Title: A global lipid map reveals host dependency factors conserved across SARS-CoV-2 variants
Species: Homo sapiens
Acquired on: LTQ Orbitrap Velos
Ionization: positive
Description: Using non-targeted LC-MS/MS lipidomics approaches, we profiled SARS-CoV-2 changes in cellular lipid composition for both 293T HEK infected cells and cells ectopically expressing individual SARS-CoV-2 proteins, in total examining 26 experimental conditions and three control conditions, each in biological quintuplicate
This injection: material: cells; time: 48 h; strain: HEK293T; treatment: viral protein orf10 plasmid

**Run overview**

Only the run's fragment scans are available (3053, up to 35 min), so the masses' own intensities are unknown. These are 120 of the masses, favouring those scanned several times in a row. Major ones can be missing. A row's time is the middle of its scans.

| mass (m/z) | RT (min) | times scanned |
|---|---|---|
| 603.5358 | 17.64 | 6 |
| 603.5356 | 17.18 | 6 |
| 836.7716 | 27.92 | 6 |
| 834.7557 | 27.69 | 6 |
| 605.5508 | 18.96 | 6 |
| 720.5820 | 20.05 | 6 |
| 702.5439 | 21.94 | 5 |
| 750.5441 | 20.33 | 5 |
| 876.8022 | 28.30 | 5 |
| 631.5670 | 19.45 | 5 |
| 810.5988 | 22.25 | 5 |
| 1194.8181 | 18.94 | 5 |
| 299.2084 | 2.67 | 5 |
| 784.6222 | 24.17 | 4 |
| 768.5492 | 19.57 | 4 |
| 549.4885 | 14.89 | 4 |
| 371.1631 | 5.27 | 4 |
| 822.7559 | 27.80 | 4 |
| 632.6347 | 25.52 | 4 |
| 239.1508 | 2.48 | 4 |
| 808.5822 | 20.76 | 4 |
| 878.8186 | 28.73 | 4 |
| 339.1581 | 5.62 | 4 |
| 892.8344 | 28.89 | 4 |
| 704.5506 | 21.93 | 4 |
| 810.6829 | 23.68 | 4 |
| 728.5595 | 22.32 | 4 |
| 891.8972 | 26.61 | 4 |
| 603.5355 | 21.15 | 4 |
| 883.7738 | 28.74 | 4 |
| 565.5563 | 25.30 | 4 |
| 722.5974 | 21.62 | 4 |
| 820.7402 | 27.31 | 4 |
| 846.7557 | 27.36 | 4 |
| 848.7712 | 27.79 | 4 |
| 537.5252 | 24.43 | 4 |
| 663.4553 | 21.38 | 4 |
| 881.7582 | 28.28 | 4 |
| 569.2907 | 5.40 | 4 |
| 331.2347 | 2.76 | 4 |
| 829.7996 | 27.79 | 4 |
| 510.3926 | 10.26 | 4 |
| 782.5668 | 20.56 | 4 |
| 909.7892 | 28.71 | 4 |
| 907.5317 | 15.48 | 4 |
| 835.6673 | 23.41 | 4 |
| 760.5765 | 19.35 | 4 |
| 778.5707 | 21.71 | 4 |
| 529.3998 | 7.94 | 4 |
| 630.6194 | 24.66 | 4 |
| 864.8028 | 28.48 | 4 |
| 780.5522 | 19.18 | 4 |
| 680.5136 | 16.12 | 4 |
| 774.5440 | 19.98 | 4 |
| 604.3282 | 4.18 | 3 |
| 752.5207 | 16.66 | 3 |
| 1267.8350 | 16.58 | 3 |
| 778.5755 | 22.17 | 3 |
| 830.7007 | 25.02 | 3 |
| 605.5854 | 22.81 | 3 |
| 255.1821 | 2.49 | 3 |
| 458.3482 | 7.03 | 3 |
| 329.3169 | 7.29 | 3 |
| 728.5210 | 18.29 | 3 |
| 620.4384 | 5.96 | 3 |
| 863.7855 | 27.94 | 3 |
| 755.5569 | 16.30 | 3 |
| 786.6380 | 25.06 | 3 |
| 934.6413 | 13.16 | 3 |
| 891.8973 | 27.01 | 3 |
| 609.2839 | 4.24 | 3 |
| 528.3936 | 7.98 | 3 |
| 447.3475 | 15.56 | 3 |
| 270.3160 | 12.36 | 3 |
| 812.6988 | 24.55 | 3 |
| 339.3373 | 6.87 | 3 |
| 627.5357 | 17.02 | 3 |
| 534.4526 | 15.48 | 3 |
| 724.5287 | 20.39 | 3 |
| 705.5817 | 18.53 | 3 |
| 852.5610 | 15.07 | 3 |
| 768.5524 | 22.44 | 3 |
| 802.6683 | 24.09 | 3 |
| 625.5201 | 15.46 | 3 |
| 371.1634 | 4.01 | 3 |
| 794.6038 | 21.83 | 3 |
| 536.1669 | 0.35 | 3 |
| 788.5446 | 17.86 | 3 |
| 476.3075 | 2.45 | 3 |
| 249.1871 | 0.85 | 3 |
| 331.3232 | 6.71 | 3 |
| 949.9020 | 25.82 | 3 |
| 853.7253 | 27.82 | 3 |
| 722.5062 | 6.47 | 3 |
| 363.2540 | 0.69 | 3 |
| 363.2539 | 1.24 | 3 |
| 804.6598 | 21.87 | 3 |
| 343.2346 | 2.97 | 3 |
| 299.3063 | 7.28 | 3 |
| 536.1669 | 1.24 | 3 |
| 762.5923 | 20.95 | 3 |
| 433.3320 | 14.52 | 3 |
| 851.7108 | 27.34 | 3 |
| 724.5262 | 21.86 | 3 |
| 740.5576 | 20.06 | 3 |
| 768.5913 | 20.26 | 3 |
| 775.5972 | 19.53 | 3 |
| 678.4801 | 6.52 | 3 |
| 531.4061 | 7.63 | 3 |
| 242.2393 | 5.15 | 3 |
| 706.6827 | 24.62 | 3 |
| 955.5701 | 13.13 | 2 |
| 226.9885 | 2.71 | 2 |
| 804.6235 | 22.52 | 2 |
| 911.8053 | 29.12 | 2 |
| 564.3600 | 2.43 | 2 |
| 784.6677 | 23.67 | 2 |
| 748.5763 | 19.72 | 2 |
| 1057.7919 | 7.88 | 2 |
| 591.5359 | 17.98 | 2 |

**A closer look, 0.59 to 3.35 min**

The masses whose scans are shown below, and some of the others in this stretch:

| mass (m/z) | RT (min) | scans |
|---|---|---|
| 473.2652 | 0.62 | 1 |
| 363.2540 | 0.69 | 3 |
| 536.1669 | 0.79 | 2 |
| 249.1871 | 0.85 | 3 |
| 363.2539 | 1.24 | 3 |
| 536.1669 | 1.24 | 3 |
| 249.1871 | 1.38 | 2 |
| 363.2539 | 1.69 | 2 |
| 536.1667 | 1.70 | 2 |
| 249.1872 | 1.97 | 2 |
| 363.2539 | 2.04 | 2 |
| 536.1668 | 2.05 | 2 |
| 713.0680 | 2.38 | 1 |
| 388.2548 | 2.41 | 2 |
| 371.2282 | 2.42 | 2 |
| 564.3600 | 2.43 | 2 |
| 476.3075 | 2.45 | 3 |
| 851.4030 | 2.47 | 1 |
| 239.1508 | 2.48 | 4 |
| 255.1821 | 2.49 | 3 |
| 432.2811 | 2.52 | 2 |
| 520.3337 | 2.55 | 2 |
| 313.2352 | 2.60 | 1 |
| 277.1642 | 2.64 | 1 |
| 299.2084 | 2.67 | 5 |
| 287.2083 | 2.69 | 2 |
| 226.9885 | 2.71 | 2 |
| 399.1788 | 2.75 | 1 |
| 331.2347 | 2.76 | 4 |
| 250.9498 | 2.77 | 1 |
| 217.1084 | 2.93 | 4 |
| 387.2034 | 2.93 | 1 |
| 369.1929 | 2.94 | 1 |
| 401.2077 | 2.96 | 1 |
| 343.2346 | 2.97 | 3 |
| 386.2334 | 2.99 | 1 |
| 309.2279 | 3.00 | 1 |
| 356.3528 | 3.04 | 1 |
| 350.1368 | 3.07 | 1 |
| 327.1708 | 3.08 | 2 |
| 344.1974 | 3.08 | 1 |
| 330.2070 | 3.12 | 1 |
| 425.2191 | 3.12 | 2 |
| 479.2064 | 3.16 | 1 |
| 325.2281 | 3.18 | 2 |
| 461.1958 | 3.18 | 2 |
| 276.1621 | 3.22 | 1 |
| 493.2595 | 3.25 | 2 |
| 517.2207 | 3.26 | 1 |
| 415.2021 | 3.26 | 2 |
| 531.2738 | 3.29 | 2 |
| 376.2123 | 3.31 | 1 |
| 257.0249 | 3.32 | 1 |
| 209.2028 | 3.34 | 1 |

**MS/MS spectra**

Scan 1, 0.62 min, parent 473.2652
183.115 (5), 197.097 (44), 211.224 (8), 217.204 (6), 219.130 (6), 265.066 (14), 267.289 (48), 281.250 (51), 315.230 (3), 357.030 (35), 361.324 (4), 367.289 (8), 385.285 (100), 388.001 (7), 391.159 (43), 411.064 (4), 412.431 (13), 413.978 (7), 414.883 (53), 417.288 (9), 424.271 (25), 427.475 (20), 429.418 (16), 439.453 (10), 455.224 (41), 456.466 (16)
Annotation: Tentative composition C26H37N2O6+. Some main peaks are unassigned, so the spectrum may be mixed.

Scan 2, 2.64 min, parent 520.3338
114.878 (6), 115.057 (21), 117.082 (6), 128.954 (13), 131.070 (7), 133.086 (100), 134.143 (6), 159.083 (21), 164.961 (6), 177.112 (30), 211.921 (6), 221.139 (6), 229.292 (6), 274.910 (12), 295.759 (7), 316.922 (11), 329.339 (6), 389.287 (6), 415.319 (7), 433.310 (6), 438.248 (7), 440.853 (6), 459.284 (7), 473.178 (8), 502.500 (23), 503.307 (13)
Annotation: [M+NH4]+ of C22H46O12, probably undecaethylene glycol, OCCOCCOCCOCCOCCOCCOCCOCCOCCOCCOCCO. A better scan would help confirm this. (p = 0.71).
Peaks: 503.307: C22H47O12+ (loss of NH3) | 221.139: C10H21O5+ from *CCOCCOCCOCCOCCO | 177.112: C8H17O4+ from *CCOCCOCCOCCO | 133.086: C6H13O3+ from *CCOCCOCCO | 131.070: C6H11O3+
Structure candidates for C22H46O12 [M+NH4]+, most likely first: undecaethylene glycol, OCCOCCOCCOCCOCCOCCOCCOCCOCCOCCOCCO 71% | CCOC(O)COCCOCCOCCOCCOCCOCCOCCOCCOCCO 6% | none of these 23%

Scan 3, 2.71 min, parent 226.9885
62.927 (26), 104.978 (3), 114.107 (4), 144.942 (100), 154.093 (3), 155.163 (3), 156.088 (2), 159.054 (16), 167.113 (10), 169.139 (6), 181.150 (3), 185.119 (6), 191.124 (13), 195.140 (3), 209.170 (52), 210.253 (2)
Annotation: Probably not a sample metabolite as such: salt cluster ion, C4H7O5Na4+. A better scan would help confirm this. (p = 0.95)

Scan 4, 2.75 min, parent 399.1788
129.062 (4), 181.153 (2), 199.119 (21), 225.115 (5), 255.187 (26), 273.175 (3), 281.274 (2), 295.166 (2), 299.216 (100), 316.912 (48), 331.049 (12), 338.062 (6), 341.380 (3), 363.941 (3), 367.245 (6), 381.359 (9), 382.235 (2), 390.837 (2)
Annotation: Tentative composition C21H28NaO6+. A better scan would help confirm this. Some main peaks are unassigned, so the spectrum may be mixed.

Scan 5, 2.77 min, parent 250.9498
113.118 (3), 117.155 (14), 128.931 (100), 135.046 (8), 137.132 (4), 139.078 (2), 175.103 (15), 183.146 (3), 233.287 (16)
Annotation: Tentative composition C7H2Cl2N4NaO+. A better scan would help confirm this. Some main peaks are unassigned, so the spectrum may be mixed.

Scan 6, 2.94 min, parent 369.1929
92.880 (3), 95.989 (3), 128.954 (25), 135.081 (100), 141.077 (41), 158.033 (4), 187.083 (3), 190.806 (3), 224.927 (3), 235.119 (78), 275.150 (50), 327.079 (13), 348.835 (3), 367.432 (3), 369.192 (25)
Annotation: Tentative composition C20H25N4O3+. (p = 0.68).
Peaks: 369.192: precursor | 275.150: C14H19N4O2+ (loss of C6H6O) | 235.119: C11H15N4O2+ | 141.077: C5H9N4O+ | 135.081: C9H11O+

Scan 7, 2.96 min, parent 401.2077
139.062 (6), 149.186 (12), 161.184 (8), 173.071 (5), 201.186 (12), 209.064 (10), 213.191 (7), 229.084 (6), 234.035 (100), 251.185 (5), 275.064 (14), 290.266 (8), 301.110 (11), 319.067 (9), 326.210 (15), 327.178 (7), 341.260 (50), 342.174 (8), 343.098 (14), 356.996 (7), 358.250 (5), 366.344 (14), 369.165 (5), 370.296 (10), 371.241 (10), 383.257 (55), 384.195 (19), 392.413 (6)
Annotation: Tentative composition C22H29N2O5+. A better scan would help confirm this. Some main peaks are unassigned, so the spectrum may be mixed.

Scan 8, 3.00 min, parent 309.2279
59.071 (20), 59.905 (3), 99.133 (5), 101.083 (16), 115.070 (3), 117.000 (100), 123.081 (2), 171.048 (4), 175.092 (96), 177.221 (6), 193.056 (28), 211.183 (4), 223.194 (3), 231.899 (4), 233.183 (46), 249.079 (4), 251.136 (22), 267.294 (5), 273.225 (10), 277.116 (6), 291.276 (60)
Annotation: Tentative composition C15H33O6+. A better scan would help confirm this. Some main peaks are unassigned, so the spectrum may be mixed.

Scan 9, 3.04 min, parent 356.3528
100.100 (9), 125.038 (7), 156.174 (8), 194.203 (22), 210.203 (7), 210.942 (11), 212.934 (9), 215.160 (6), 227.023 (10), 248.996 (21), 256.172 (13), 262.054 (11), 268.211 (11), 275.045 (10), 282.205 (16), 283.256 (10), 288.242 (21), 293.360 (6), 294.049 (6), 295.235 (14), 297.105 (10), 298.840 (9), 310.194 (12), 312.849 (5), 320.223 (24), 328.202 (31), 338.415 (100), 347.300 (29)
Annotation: Tentative composition C22H46NO2+. Some main peaks are unassigned, so the spectrum may be mixed.

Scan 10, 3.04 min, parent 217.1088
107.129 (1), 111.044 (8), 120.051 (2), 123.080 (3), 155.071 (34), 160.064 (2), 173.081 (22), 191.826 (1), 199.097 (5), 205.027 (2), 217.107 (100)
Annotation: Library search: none. Formula: undetermined. By mass alone: 155.071 C8H11O3+, 123.080 C8H11O+, 111.044 C6H7O2+.

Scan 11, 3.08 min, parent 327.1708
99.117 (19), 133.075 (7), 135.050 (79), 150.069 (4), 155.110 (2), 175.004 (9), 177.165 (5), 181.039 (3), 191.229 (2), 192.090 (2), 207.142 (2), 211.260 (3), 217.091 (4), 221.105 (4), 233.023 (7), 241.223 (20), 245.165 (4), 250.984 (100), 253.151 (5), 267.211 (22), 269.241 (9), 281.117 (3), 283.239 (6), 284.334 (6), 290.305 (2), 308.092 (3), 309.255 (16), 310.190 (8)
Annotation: Tentative composition C19H23N2O3+. Some main peaks are unassigned, so the spectrum may be mixed.

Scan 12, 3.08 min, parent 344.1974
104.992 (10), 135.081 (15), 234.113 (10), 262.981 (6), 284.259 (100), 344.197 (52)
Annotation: Tentative composition C19H26N3O3+. This ion alone may not settle the call. Some main peaks are unassigned, so the spectrum may be mixed.

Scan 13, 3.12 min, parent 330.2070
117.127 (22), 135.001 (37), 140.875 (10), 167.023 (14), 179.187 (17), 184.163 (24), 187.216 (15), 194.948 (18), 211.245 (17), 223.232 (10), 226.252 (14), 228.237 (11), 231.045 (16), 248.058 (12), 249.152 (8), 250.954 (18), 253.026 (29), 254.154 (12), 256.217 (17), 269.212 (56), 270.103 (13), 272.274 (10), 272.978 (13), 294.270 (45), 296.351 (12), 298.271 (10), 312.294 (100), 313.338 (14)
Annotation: Tentative composition C20H28NO3+. A better scan would help confirm this. Some main peaks are unassigned, so the spectrum may be mixed.

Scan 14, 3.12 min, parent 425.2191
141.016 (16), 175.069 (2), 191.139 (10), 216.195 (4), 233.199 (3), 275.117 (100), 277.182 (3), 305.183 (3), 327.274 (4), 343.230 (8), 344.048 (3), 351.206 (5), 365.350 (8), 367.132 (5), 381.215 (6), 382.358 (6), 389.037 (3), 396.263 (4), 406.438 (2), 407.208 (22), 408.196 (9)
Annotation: C23H29N4O4+; most likely C23H28N4O4 as [M+H]+. No structure assigned.

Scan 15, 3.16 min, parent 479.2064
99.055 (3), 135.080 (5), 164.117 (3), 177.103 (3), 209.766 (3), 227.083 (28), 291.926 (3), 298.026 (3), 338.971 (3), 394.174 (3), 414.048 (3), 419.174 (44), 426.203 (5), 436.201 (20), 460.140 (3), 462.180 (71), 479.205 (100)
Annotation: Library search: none. Candidate ion formulas, none certain: C27H28N4NaO3+, score 0.25. Losses from the precursor: NH3 to 462.180, HNCO to 436.201.

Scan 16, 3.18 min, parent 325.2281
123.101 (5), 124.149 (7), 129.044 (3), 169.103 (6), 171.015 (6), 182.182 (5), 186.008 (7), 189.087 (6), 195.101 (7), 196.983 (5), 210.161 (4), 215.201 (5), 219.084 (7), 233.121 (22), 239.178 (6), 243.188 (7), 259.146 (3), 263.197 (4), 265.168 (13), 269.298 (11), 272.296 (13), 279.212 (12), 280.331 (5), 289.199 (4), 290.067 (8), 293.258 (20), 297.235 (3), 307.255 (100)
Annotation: Composition C21H29N2O+; not identified further. A better scan would help confirm this. Some main peaks are unassigned, so the spectrum may be mixed.

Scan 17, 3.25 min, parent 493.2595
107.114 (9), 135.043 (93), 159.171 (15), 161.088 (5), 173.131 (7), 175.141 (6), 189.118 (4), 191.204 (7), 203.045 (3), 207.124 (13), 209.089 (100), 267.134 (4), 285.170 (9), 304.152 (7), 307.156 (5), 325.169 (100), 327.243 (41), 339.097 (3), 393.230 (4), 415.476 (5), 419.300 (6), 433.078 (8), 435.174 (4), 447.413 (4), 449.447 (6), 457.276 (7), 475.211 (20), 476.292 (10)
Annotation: Composition C30H37O6+; not identified further. A better scan would help confirm this. Some main peaks are unassigned, so the spectrum may be mixed.

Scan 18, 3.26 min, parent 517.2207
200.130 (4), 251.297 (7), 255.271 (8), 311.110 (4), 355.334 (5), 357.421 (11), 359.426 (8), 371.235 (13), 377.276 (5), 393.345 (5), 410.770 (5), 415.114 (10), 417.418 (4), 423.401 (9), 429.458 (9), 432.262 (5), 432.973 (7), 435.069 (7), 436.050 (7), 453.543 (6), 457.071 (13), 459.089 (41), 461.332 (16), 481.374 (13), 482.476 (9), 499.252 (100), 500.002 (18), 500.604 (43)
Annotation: Composition C29H34NaO7+; not identified further. This ion alone may not settle the call. Some main peaks are unassigned, so the spectrum may be mixed.

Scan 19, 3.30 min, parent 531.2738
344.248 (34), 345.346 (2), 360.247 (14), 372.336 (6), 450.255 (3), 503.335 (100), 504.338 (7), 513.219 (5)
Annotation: Composition C30H31N10+; not identified further. A better scan would help confirm this. Some main peaks are unassigned, so the spectrum may be mixed.

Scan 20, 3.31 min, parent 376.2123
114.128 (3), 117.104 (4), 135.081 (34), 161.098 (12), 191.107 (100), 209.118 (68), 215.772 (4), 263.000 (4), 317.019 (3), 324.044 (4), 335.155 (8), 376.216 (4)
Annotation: [M+NH4]+ of C21H26O5, probably Bisphenol A (2,3-dihydroxypropyl) glycidyl ether, CC(C)(c1ccc(OCC(O)CO)cc1)c1ccc(OCC2CO2)cc1. (p = 0.88). Likely class: Benzene and substituted derivatives.
Peaks: 376.216: precursor | 209.118: C12H17O3+ from *C(C)(C)c1ccc(OCC(O)CO)cc1 | 191.107: C12H15O2+ from *C(C)(C)c1ccc(OCC2CO2)cc1 | 135.081: C9H11O+
Structure candidates for C21H26O5 [M+NH4]+, most likely first: Bisphenol A (2,3-dihydroxypropyl) glycidyl ether, CC(C)(c1ccc(OCC(O)CO)cc1)c1ccc(OCC2CO2)cc1 88% | none of these 12%

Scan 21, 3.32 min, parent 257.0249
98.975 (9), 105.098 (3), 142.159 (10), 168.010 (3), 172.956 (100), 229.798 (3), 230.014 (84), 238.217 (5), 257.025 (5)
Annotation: C11H11Cl2N2O+; most likely C11H10Cl2N2O as [M+H]+. No structure assigned. A better scan would help confirm this. (p = 0.80).
Peaks: 257.025: precursor | 230.014: C10H10Cl2NO+ (loss of HCN) | 172.956: C7H3Cl2O+ (loss of C4H8N2) | 98.975: C3ClN2+

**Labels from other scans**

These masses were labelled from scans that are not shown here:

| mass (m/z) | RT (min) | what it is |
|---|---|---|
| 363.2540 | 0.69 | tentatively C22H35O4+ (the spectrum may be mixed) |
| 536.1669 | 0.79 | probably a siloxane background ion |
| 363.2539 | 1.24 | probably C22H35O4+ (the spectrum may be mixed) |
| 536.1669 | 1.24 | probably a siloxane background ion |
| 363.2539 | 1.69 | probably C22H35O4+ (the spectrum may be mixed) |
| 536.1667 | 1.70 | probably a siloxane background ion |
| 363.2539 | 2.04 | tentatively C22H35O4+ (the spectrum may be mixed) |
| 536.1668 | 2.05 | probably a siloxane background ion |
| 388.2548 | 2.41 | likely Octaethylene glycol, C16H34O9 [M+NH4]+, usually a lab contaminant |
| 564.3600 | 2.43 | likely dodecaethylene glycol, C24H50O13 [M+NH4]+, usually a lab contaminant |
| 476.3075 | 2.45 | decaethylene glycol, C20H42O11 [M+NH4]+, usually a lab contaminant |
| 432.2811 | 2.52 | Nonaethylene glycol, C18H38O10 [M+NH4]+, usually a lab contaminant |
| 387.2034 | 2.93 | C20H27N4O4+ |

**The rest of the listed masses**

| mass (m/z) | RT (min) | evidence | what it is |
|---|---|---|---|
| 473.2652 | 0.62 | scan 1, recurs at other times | tentatively C26H37N2O6+ (the spectrum may be mixed) (perhaps background, or a peak's tail) |
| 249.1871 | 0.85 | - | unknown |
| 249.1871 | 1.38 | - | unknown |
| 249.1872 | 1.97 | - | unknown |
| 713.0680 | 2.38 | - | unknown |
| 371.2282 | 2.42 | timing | probably [M+H]+ of the molecule that gives 388.2548 (likely Octaethylene glycol), usually a lab contaminant |
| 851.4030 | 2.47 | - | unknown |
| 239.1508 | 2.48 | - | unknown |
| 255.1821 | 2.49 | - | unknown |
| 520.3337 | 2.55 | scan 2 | likely undecaethylene glycol, C22H46O12 [M+NH4]+, usually a lab contaminant |
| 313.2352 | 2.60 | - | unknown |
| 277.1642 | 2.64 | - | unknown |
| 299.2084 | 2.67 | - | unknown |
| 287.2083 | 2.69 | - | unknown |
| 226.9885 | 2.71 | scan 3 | probably a salt cluster ion |
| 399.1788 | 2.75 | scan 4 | tentatively C21H28NaO6+ (the spectrum may be mixed) |
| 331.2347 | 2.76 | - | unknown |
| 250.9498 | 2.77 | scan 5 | tentatively C7H2Cl2N4NaO+ (the spectrum may be mixed) |
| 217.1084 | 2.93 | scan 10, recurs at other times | unknown (perhaps background, or a peak's tail) |
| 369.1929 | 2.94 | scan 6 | tentatively C20H25N4O3+ |
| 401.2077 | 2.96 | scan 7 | tentatively C22H29N2O5+ (the spectrum may be mixed) |
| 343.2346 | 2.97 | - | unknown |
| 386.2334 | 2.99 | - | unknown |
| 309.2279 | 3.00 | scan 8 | tentatively C15H33O6+ (the spectrum may be mixed) |
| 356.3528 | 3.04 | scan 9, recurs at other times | tentatively C22H46NO2+ (the spectrum may be mixed) (perhaps background, or a peak's tail) |
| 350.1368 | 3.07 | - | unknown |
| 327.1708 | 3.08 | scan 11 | tentatively C19H23N2O3+ (the spectrum may be mixed) |
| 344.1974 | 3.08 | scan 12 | tentatively C19H26N3O3+ (the spectrum may be mixed) |
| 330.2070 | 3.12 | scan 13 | tentatively C20H28NO3+ (the spectrum may be mixed) |
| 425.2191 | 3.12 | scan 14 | probably C23H28N4O4 [M+H]+ |
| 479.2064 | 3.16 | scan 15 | unknown |
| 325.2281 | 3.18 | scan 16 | probably C21H29N2O+ (the spectrum may be mixed) |
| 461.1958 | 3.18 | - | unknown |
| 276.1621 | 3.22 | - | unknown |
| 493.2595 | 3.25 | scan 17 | probably C30H37O6+ (the spectrum may be mixed) |
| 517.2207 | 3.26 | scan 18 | probably C29H34NaO7+ (the spectrum may be mixed) |
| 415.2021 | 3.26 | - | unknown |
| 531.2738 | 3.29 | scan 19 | probably C30H31N10+ (the spectrum may be mixed) |
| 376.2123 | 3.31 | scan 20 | likely Bisphenol A (2,3-dihydroxypropyl) glycidyl ether, C21H26O5 [M+NH4]+, usually a lab contaminant |
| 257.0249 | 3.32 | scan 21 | probably C11H10Cl2N2O [M+H]+ |
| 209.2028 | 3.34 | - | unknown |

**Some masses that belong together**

- At 2.41 min, 2 masses probably come from one molecule, likely Octaethylene glycol (C16H34O9), usually a lab contaminant: 388.2548 [M+NH4]+ and 371.2282 [M+H]+.